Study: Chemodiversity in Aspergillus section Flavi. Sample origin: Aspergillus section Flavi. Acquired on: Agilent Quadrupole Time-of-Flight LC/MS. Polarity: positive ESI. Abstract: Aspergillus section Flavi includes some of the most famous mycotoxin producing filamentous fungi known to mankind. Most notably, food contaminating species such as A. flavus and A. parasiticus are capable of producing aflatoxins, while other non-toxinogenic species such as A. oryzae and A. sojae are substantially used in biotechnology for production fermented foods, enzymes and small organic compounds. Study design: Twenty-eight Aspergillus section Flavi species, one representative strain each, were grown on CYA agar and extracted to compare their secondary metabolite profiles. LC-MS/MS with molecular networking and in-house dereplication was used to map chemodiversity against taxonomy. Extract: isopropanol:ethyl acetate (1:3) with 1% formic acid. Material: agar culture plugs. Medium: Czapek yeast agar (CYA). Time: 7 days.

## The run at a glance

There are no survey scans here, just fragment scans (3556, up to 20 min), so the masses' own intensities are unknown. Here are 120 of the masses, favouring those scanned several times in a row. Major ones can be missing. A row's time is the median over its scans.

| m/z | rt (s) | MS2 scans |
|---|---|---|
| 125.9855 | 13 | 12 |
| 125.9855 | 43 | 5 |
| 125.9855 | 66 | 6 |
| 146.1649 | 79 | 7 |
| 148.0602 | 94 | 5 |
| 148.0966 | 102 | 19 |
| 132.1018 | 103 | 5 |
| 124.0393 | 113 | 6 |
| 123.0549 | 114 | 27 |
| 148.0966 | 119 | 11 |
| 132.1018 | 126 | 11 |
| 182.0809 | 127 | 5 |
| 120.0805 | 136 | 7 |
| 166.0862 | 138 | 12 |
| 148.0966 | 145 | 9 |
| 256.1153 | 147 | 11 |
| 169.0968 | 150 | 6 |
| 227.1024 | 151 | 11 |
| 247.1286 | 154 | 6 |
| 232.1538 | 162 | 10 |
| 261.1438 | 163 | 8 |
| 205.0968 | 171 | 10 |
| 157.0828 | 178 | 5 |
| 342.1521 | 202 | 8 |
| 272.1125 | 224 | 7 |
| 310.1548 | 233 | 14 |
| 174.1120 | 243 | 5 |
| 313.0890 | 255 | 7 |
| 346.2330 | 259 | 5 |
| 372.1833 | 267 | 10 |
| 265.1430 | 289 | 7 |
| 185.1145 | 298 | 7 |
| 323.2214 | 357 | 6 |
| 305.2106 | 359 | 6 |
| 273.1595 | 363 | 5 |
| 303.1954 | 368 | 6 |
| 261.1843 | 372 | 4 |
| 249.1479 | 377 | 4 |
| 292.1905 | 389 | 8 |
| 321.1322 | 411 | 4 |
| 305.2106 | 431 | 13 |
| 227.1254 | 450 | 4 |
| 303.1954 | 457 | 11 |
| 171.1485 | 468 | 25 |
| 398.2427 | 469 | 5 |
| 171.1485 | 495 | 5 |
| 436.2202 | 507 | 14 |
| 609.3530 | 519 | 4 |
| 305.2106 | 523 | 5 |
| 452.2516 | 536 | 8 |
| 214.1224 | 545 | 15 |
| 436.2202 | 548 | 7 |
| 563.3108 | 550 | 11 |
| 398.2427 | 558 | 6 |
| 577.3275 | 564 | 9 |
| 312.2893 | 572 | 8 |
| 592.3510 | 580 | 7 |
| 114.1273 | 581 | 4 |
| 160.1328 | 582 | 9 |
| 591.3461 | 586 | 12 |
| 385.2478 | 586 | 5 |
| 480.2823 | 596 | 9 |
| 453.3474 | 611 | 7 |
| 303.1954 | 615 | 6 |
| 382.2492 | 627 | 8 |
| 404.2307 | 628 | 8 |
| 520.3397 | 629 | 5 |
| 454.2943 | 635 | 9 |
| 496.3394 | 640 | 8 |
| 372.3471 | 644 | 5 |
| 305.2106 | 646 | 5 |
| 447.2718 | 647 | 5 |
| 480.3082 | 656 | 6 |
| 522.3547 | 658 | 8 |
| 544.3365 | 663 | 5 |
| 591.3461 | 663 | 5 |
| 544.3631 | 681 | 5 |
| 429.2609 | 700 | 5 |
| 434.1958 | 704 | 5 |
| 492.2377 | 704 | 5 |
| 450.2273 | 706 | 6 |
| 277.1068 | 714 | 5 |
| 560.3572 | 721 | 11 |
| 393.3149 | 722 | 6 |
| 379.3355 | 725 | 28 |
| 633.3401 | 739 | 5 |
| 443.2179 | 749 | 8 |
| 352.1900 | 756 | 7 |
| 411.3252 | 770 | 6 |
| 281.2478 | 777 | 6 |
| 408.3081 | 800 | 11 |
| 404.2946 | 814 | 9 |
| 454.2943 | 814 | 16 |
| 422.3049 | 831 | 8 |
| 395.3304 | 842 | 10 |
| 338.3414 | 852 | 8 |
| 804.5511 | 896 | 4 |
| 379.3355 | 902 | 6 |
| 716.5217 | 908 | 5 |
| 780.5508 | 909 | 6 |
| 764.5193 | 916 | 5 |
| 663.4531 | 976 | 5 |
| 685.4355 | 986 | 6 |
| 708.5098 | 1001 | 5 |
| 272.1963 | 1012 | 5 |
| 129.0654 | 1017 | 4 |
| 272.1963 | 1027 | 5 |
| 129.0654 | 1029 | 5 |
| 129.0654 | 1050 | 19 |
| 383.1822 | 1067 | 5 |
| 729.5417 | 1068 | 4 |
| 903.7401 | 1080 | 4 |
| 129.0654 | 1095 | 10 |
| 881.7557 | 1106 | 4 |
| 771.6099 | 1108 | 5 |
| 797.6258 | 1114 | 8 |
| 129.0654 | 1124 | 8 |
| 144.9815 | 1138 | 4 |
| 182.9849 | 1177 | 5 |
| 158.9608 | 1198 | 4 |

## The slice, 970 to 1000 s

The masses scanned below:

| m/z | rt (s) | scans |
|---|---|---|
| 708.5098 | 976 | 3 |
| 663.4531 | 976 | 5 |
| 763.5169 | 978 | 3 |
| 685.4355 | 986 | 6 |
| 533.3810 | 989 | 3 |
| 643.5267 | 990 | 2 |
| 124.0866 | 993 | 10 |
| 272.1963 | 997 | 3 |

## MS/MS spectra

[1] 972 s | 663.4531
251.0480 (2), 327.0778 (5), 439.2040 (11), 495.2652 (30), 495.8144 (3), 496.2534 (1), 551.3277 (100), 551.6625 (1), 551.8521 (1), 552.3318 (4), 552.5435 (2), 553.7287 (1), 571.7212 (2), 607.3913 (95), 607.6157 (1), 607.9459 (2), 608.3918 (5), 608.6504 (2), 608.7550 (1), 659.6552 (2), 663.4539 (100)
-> Level 3: C42H63O4P | [M+H]+ | Tris(2,4-di-tert-butylphenyl)phosphate or isomer | CC(C)(C)c1ccc(OP(=O)(Oc2ccc(C(C)(C)C)cc2C(C)(C)C)Oc2ccc(C(C)(C)C)cc2C(C)(C)C)c(C(C)(C)C)c1. (Organic acids and derivatives > Organic phosphoric acids and derivatives).
Fragment ions: 663.4539 = precursor | 607.3913 = C38H56O4P+ (C4H8 lost) | 551.3277 = C34H48O4P+ (C8H16 lost) | 495.2652 = C30H40O4P+ (C12H24 lost) | 327.0778 = C18H16O4P+

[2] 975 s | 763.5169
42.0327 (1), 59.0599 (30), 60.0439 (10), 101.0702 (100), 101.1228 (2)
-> By mass alone: 101.0702 C4H9N2O+, 60.0439 C2H6NO+, 59.0599 C2H7N2+.

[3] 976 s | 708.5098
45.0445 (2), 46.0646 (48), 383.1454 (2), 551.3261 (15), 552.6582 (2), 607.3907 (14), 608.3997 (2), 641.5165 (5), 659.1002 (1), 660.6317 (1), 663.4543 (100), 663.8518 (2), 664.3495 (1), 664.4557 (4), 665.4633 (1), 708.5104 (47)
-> Tentative formulas, best first: C44H71NO4P+, score 0.11. By mass alone: 46.0646 C2H8N+.

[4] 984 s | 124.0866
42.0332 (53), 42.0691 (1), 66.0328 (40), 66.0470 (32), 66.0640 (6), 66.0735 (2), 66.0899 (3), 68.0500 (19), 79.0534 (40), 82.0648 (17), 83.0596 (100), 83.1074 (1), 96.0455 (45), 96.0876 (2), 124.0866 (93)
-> The ion is C6H10N3+.
Fragment ions: 124.0866 = precursor | 83.0596 = C4H7N2+ (C2H3N lost) | 82.0648 = C5H8N+ (CH2N2 lost) | 68.0500 = C4H6N+ (C2H4N2 lost) | 66.0328 = C4H4N+ (C2H6N2 lost) | 42.0332 = C2H4N+ (C4H6N2 lost)

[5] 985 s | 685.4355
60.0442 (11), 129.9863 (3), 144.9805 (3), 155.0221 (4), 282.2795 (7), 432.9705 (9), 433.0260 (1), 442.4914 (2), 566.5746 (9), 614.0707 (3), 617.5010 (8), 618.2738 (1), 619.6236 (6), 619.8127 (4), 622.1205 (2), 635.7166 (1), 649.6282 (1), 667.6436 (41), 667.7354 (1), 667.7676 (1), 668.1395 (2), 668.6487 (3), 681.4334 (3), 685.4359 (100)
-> Ion formula probably C42H63NaO4P+. This ion alone may not settle the call.

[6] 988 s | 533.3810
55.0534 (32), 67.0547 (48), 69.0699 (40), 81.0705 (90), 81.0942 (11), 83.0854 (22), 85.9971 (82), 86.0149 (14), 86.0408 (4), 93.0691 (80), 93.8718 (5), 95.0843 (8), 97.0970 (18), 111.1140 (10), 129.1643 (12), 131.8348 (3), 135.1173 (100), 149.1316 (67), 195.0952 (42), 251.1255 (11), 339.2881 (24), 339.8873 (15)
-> By mass alone: 149.1316 C11H17+, 93.0691 C7H9+, 83.0854 C6H11+, 69.0699 C5H9+.

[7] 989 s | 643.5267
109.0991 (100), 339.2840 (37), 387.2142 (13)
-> Ion formula probably C39H72NaO5+.

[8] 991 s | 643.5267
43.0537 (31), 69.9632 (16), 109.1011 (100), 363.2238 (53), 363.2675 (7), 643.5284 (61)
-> By mass alone: 109.1011 C8H13+, 43.0537 C3H7+.

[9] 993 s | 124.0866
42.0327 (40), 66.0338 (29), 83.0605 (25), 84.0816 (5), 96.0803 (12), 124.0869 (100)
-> The ion is C6H10N3+. Likely class: Organonitrogen compounds.
Fragment ions: 124.0869 = precursor | 83.0605 = C4H7N2+ (C2H3N lost) | 66.0338 = C4H4N+ (C2H6N2 lost) | 42.0327 = C2H4N+ (C4H6N2 lost)

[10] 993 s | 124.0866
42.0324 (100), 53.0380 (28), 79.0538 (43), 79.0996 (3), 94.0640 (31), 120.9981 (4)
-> The ion is C6H10N3+.

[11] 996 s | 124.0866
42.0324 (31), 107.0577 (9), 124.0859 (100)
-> The ion is C6H10N3+. This scan alone may not settle the call.

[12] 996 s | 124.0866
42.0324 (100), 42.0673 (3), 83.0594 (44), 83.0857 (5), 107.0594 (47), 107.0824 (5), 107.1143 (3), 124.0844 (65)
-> Precursor loses NH3 to 107.0594. By mass alone: 83.0857 C6H11+.

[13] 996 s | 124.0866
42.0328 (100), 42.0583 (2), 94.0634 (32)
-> Ion formula probably C6H10N3+.
Structure candidates for C6H9N3 [M+H]+, most likely first: 0.26 benzene-1,3,5-triamine, Nc1cc(N)cc(N)c1 | 0.74 not listed
Fragment ions: 42.0328 = C2H4N+ (C4H6N2 lost)

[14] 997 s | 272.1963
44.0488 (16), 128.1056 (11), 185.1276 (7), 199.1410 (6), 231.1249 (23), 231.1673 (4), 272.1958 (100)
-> Ion formula probably C13H26N3O3+. This scan alone may not settle the call.

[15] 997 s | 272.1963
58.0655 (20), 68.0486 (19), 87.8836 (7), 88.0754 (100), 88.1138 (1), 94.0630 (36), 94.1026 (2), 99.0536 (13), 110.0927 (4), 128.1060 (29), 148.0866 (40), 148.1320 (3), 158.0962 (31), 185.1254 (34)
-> Ion formula probably C13H26N3O3+. This scan alone may not settle the call.
Fragment ions: 158.0962 = C11H12N+ | 148.0866 = C8H10N3+ | 128.1060 = C7H14NO+ (C6H12N2O2 lost) | 88.0754 = C4H10NO+ (C9H16N2O2 lost) | 68.0486 = C4H6N+ | 58.0655 = C3H8N+

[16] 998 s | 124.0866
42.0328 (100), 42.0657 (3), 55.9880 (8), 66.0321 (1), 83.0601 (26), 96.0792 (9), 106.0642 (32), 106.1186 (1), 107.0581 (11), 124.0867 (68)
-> Ion C6H10N3+, likely [M+H]+ of C6H9N3; structure open. This scan alone may not settle the call.
Structure candidates for C6H9N3 [M+H]+, most likely first: 0.36 3,3'-Iminobispropanenitrile, N#CCCNCCC#N | 0.23 2,5-dimethylpyrimidin-4-amine, Cc1ncc(C)c(N)n1 | 0.41 not listed
Fragment ions: 124.0867 = precursor | 83.0601 = C4H7N2+ (C2H3N lost) | 42.0328 = C2H4N+ (C4H6N2 lost)

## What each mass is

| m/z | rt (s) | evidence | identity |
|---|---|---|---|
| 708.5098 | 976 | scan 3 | not assigned |
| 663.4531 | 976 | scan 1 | tentatively Tris(2,4-di-tert-butylphenyl)phosphate or an isomer, C42H63O4P [M+H]+, usually a lab contaminant |
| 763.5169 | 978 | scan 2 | not assigned |
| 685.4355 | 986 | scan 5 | tentatively C42H63NaO4P+ |
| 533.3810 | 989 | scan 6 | not assigned |
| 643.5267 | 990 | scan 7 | tentatively C39H72NaO5+ |
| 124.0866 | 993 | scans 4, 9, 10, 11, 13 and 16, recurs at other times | probably C6H9N3 [M+H]+ (perhaps background, or a peak's tail) |
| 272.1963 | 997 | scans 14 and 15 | tentatively C13H26N3O3+ |